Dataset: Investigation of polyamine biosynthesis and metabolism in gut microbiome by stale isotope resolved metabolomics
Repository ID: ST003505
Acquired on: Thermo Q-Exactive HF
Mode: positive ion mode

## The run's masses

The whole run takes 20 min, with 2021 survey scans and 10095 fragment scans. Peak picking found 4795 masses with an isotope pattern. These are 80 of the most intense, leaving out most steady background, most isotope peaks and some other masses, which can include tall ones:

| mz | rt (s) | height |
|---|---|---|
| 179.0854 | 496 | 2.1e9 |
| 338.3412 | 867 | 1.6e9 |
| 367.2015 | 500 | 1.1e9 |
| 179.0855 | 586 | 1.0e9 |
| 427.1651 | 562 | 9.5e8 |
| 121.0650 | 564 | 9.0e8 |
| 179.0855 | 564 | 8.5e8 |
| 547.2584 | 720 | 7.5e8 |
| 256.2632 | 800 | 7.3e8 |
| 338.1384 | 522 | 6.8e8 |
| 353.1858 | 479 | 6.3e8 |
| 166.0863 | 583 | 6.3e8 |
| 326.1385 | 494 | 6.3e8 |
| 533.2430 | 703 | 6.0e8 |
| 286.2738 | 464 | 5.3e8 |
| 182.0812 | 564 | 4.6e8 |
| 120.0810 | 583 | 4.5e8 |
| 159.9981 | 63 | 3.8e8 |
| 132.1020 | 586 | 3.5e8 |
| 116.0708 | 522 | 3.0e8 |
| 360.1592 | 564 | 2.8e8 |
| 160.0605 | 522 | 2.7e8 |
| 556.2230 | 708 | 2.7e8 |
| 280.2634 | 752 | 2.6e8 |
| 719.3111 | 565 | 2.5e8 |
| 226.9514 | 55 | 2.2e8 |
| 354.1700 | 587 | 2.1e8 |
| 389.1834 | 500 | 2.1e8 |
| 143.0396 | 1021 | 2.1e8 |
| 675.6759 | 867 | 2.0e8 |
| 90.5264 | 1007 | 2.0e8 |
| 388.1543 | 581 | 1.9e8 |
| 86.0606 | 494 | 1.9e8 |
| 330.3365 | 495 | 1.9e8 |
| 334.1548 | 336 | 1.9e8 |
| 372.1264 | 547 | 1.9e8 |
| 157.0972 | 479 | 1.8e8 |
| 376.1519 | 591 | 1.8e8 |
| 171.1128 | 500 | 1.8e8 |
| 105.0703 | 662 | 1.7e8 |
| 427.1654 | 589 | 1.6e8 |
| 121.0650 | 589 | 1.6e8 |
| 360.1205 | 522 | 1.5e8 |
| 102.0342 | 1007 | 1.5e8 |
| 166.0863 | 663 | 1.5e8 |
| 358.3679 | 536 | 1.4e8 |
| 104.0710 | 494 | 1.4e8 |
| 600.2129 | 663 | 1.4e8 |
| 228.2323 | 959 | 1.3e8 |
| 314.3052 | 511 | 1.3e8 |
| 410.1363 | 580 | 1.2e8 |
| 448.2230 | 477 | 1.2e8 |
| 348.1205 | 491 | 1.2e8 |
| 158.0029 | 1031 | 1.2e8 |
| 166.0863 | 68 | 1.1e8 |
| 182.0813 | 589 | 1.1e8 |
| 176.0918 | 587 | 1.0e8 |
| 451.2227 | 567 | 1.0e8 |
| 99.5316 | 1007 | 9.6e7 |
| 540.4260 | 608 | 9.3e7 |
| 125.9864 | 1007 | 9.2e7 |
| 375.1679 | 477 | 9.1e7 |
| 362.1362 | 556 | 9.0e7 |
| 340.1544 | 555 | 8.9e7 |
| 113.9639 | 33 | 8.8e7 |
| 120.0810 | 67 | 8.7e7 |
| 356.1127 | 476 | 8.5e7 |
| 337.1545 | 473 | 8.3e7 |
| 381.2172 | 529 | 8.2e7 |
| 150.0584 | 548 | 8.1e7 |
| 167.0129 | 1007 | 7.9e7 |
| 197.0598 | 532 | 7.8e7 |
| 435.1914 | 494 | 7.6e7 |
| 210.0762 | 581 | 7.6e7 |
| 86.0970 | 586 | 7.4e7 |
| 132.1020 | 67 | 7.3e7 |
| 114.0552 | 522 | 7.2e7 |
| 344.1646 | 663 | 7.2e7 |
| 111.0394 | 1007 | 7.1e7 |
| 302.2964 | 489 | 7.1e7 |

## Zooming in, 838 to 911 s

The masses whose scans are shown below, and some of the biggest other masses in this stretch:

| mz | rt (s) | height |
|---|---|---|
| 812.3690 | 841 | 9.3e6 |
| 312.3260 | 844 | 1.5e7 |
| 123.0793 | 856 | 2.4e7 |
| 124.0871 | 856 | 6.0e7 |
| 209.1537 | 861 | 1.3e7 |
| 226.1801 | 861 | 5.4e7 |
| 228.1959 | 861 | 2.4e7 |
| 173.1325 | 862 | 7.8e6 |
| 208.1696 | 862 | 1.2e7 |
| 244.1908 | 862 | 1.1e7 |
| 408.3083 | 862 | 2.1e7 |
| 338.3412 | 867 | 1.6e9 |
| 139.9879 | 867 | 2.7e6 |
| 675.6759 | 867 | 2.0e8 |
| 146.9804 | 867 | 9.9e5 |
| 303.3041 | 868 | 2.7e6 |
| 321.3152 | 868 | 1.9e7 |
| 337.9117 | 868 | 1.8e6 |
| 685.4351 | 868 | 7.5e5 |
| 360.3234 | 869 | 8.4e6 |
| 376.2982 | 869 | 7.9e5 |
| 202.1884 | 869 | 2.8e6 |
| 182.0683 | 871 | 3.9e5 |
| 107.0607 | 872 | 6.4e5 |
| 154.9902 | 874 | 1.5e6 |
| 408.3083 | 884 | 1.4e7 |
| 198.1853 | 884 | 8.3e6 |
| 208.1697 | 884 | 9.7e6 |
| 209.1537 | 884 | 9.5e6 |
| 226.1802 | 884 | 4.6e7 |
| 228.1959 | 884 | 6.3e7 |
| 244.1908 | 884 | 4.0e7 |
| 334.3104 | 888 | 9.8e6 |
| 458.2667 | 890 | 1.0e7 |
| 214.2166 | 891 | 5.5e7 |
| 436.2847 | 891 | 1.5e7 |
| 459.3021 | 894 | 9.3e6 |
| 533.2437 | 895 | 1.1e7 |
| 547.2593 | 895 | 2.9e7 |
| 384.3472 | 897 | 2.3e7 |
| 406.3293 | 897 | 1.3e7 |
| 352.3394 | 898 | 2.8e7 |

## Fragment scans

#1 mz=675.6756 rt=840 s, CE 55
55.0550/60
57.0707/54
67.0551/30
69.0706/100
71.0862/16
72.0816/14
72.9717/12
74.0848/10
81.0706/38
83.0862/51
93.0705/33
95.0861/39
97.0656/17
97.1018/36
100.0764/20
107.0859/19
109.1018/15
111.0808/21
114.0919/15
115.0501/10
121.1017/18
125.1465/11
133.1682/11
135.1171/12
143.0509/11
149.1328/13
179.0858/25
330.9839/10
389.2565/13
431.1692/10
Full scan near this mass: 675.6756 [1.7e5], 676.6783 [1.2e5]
The ion is C44H87N2O2+. Estimated probability 1.00.
Fragment ions:
55.0550 C4H7+
57.0707 C4H9+
67.0551 C5H7+
69.0706 C5H9+
71.0862 C5H11+
72.0816 C4H10N+
81.0706 C6H9+
83.0862 C6H11+
93.0705 C7H9+
95.0861 C7H11+
97.0656 C6H9O+
97.1018 C7H13+
100.0764 C5H10NO+
107.0859 C8H11+
109.1018 C8H13+
111.0808 C7H11O+
114.0919 C6H12NO+
115.0501 C4H7N2O2+
121.1017 C9H13+
135.1171 C10H15+
149.1328 C11H17+

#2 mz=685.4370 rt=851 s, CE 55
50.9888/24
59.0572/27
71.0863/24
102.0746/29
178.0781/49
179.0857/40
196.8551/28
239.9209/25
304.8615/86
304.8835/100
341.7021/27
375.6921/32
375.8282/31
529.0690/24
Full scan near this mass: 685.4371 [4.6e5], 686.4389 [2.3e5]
The ion is C42H63NaO4P+. This ion alone may not settle the call. Some main peaks are unassigned, so the spectrum may be mixed.

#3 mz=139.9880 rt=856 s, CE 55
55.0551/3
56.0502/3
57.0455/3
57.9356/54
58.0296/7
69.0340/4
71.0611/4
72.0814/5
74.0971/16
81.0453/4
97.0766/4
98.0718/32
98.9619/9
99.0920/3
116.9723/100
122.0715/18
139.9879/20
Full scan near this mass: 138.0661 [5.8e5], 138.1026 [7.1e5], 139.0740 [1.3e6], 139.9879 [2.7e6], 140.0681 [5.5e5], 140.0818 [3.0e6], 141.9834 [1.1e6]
Likely nickel adduct ion: NiC4H6N2+. Estimated probability 0.60. The spectrum may be mixed.

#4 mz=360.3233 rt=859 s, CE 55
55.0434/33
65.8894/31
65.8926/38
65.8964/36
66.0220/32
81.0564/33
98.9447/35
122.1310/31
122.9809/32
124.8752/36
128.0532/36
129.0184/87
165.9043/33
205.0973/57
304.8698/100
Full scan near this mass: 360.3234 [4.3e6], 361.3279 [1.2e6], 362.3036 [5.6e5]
The ion is C22H43NNaO+. This ion alone may not settle the call. Some main peaks are unassigned, so the spectrum may be mixed.

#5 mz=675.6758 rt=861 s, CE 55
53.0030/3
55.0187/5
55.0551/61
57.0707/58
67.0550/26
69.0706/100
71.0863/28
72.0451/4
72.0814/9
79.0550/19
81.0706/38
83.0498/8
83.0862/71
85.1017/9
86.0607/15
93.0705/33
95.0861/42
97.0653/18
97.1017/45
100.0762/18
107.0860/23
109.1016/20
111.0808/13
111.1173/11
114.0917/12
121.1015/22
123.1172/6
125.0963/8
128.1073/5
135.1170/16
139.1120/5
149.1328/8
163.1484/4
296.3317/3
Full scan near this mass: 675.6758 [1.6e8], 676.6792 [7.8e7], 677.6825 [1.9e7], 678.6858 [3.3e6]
The ion is C44H87N2O2+. Estimated probability 1.00.
Fragment ions:
55.0187 C3H3O+
55.0551 C4H7+
57.0707 C4H9+
67.0550 C5H7+
69.0706 C5H9+
71.0863 C5H11+
72.0451 C3H6NO+
72.0814 C4H10N+
79.0550 C6H7+
81.0706 C6H9+
83.0498 C5H7O+
83.0862 C6H11+
85.1017 C6H13+
86.0607 C4H8NO+
93.0705 C7H9+
95.0861 C7H11+
97.0653 C6H9O+
97.1017 C7H13+
100.0762 C5H10NO+
107.0860 C8H11+
109.1016 C8H13+
111.0808 C7H11O+
111.1173 C8H15+
114.0917 C6H12NO+
121.1015 C9H13+
123.1172 C9H15+
125.0963 C8H13O+
128.1073 C7H14NO+
135.1170 C10H15+
139.1120 C9H15O+
149.1328 C11H17+

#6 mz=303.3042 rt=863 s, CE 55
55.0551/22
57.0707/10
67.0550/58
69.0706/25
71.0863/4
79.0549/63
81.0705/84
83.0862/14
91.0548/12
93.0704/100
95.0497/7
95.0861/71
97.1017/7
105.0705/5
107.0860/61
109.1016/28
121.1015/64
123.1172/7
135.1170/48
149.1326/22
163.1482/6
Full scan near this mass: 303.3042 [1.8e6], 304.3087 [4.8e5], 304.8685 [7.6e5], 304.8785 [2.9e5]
The ion is C22H39+. Estimated probability 0.98.
Fragment ions:
55.0551 C4H7+
57.0707 C4H9+
67.0550 C5H7+
69.0706 C5H9+
71.0863 C5H11+
79.0549 C6H7+
81.0705 C6H9+
83.0862 C6H11+
91.0548 C7H7+
93.0704 C7H9+
95.0861 C7H11+
97.1017 C7H13+
105.0705 C8H9+
107.0860 C8H11+
109.1016 C8H13+
121.1015 C9H13+
123.1172 C9H15+
135.1170 C10H15+
149.1326 C11H17+
163.1482 C12H19+
Structure candidates for C22H40O [M+H-H2O]+, most likely first:
2-ethyl-3-[(2Z,5Z)-octadeca-2,5-dienyl]oxirane, CCCCCCCCCCCCC=CCC=CCC1OC1CC, p=0.05
CCC=CCC=CCC=CC(O)CCCCCCCCCCC (in silico), p=0.03
2-dodecyl-3-[(2Z,5Z)-octa-2,5-dienyl]oxirane, CCC=CCC=CCC1OC1CCCCCCCCCCCC, p=0.03
not listed, p=0.89

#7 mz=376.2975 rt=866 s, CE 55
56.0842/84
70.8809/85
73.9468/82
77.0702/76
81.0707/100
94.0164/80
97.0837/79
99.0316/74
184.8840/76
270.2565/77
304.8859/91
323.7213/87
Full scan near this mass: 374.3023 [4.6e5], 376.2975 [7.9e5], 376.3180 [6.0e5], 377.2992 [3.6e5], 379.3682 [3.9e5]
The ion is C22H43KNO+. This ion alone may not settle the call. Some main peaks are unassigned, so the spectrum may be mixed.

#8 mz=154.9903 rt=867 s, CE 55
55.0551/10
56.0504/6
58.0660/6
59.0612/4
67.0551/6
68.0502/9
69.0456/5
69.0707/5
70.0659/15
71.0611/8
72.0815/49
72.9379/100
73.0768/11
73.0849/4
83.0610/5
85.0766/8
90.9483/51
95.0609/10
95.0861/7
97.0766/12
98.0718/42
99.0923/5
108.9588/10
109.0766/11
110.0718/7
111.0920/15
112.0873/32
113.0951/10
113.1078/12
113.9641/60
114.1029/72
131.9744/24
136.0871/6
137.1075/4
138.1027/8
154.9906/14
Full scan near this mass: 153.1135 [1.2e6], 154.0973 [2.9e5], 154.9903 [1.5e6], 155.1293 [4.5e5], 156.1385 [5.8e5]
Likely iron adduct ion: FeC4H7N2O+. Estimated probability 0.93.

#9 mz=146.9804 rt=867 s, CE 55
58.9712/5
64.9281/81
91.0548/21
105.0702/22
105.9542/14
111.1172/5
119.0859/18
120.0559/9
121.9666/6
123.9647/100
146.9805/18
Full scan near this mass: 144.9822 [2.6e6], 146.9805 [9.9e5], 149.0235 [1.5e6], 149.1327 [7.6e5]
Reads as inorganic or metal-containing ion. Estimated probability 0.80.

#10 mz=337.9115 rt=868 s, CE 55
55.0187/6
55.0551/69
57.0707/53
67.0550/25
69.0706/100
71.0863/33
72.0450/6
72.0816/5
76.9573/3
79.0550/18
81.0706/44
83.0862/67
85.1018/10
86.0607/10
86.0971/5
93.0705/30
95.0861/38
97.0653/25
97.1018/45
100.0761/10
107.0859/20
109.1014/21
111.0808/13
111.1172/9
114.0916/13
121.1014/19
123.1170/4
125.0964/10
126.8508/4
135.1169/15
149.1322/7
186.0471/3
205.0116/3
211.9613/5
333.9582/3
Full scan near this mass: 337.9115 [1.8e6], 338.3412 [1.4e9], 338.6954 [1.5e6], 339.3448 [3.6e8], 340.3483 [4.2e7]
Fragments with one fitting formula: 125.0964 C8H13O+, 121.1014 C9H13+, 114.0916 C6H12NO+, 111.1172 C8H15+, 111.0808 C7H11O+, 109.1014 C8H13+, 107.0859 C8H11+, 100.0761 C5H10NO+, 97.1018 C7H13+, 97.0653 C6H9O+, 95.0861 C7H11+, 93.0705 C7H9+, 86.0971 C5H12N+, 86.0607 C4H8NO+, 85.1018 C6H13+, 83.0862 C6H11+, 81.0706 C6H9+, 79.0550 C6H7+, 72.0450 C3H6NO+, 71.0863 C5H11+, 69.0706 C5H9+, 67.0550 C5H7+. No confident formula. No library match. The spectrum may be mixed.

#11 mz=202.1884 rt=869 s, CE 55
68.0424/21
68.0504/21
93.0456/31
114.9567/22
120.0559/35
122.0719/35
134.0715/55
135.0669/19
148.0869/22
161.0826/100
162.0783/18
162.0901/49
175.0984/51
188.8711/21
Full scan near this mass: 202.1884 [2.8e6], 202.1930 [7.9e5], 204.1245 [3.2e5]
No confident formula. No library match.

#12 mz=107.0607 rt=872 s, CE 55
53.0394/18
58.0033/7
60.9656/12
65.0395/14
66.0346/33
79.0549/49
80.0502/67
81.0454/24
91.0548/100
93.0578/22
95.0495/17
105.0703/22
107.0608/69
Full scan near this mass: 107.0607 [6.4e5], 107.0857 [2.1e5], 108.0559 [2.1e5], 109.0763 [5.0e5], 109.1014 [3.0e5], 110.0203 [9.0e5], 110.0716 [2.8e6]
Tentative composition C6H7N2+.

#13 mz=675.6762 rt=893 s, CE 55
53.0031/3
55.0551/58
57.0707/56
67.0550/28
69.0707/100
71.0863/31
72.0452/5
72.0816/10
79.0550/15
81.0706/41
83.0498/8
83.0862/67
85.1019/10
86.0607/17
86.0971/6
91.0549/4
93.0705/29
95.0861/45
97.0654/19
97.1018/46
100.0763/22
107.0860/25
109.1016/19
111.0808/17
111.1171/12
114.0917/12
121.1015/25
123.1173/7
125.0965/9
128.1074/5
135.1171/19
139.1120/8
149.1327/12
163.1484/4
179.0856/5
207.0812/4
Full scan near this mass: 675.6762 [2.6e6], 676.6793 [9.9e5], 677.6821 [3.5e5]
The ion is C44H87N2O2+. Estimated probability 1.00.
Fragment ions:
55.0551 C4H7+
57.0707 C4H9+
67.0550 C5H7+
69.0707 C5H9+
71.0863 C5H11+
72.0452 C3H6NO+
72.0816 C4H10N+
79.0550 C6H7+
81.0706 C6H9+
83.0498 C5H7O+
83.0862 C6H11+
85.1019 C6H13+
86.0607 C4H8NO+
86.0971 C5H12N+
91.0549 C7H7+
93.0705 C7H9+
95.0861 C7H11+
97.0654 C6H9O+
97.1018 C7H13+
100.0763 C5H10NO+
107.0860 C8H11+
109.1016 C8H13+
111.0808 C7H11O+
111.1171 C8H15+
114.0917 C6H12NO+
121.1015 C9H13+
123.1173 C9H15+
125.0965 C8H13O+
128.1074 C7H14NO+
135.1171 C10H15+
139.1120 C9H15O+
149.1327 C11H17+
163.1484 C12H19+

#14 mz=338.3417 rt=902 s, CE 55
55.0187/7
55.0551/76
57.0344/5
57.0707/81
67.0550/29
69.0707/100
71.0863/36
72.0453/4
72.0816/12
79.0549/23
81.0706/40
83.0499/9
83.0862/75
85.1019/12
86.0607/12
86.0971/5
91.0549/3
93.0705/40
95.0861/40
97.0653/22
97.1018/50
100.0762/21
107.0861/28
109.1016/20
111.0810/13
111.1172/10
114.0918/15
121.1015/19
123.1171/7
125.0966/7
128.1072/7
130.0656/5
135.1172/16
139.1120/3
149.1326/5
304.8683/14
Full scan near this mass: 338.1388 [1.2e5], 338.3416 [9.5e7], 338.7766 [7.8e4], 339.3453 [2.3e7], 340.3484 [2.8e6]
[M+H]+ of FA 22:1 amide, C22H43NO; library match, given at the level the spectrum supports. Compound class: fatty acid amide.
Fragment ions:
55.0551 C4H7+
57.0344 C3H5O+
57.0707 C4H9+
67.0550 C5H7+
69.0707 C5H9+
71.0863 C5H11+
81.0706 C6H9+
83.0862 C6H11+
85.1019 C6H13+
86.0607 C4H8NO+
93.0705 C7H9+
95.0861 C7H11+
97.0653 C6H9O+
97.1018 C7H13+
100.0762 C5H10NO+
107.0861 C8H11+
109.1016 C8H13+
111.0810 C7H11O+
111.1172 C8H15+
114.0918 C6H12NO+
121.1015 C9H13+
123.1171 C9H15+
125.0966 C8H13O+
128.1072 C7H14NO+
135.1172 C10H15+
139.1120 C9H15O+
149.1326 C11H17+

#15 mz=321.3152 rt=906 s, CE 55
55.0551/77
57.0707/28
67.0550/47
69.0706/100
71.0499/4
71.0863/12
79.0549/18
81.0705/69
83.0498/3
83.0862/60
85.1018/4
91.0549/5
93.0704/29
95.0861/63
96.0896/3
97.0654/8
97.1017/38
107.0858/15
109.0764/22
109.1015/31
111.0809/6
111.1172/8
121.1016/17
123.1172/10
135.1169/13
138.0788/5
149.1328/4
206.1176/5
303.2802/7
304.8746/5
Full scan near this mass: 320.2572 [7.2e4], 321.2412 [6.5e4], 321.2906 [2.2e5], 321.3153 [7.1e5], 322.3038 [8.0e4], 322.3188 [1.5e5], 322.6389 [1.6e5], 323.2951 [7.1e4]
C22H41O+; most likely C22H42O2 as [M+H-H2O]+. No structure assigned. Estimated probability 0.84. Likely class: Fatty Acyls.
Fragment ions:
55.0551 C4H7+
57.0707 C4H9+
67.0550 C5H7+
69.0706 C5H9+
71.0863 C5H11+
79.0549 C6H7+
81.0705 C6H9+
83.0862 C6H11+
85.1018 C6H13+
91.0549 C7H7+
93.0704 C7H9+
95.0861 C7H11+
97.0654 C6H9O+
97.1017 C7H13+
107.0858 C8H11+
109.1015 C8H13+
111.1172 C8H15+
121.1016 C9H13+
123.1172 C9H15+
135.1169 C10H15+

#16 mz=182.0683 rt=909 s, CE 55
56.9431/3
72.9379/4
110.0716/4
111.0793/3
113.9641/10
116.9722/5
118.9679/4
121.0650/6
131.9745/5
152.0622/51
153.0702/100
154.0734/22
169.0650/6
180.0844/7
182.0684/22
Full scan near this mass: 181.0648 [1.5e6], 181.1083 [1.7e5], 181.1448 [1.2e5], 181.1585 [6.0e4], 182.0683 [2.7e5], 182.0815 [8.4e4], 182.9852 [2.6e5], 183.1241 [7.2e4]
C13H9O+; most likely C13H8O as [M+H]+. No structure assigned. The selected precursor is its M+1 isotope peak. Estimated probability 0.72.

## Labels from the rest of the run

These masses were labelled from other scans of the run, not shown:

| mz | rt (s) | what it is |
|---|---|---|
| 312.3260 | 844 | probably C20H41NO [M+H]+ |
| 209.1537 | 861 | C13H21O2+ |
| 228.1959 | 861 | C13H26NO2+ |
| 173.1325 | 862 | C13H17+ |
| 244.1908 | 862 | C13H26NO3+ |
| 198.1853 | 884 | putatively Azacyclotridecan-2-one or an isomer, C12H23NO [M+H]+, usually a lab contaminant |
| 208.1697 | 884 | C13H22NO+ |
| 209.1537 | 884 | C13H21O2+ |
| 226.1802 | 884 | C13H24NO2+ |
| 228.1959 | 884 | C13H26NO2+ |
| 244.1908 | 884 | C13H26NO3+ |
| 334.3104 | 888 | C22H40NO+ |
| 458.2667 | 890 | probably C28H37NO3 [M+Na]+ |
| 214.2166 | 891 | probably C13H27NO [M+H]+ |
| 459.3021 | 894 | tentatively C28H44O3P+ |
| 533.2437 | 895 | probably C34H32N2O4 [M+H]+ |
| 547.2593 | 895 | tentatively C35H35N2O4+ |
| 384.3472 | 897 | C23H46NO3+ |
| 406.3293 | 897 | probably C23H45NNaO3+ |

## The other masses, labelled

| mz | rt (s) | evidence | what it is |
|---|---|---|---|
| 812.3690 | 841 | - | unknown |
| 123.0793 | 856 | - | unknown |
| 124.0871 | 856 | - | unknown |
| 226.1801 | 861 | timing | probably [M+H-H2O]+ of the molecule that gives 244.1908 (C13H25NO3) |
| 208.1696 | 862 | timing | probably [M+H-2H2O]+ of the molecule that gives 244.1908 (C13H25NO3) |
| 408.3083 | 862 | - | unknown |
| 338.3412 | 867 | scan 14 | putatively FA 22:1 amide, C22H43NO [M+H]+, usually a lab contaminant |
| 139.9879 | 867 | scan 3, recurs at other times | probably a nickel adduct ion (perhaps background, or a peak's tail) |
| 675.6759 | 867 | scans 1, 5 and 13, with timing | probably [2M+H]+ of the molecule that gives 338.3412 (putatively FA 22:1 amide), usually a lab contaminant |
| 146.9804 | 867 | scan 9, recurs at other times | probably an inorganic or metal-containing ion (perhaps background, or a peak's tail) |
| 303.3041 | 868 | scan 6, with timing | probably [M+H-2H2O]+ of the molecule that gives 321.3152 (C22H42O2) |
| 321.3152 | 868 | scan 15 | probably C22H42O2 [M+H-H2O]+ |
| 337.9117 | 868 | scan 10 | unknown |
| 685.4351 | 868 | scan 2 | probably C42H63NaO4P+ (the spectrum may be mixed) |
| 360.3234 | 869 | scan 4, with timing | probably [M+Na]+ of the molecule that gives 338.3412 (putatively FA 22:1 amide), usually a lab contaminant |
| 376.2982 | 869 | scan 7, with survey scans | probably an isotope peak of 374.3025, and not the ion that its scan alone suggests |
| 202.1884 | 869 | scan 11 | unknown |
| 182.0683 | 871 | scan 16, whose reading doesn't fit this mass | unknown |
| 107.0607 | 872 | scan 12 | tentatively C6H7N2+ |
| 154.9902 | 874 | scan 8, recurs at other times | probably an iron adduct ion (perhaps background, or a peak's tail) |
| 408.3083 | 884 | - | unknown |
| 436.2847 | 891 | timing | probably [M+H]+ of the molecule that gives 458.2667 (C28H37NO3) |
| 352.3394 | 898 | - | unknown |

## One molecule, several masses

- At 862 s, 3 masses probably come from one molecule, C13H25NO3: 244.1908 [M+H]+, 226.1801 [M+H-H2O]+ and 208.1696 [M+H-2H2O]+.
- At 867 s, 3 masses probably come from one molecule, putatively FA 22:1 amide (C22H43NO), usually a lab contaminant: 338.3412 [M+H]+, 360.3234 [M+Na]+ and 675.6759 [2M+H]+.
- At 868 s, 2 masses probably come from one molecule, C22H42O2: 321.3152 [M+H-H2O]+ and 303.3041 [M+H-2H2O]+.
- At 890 s, 2 masses probably come from one molecule, C28H37NO3: 458.2667 [M+Na]+ and 436.2847 [M+H]+.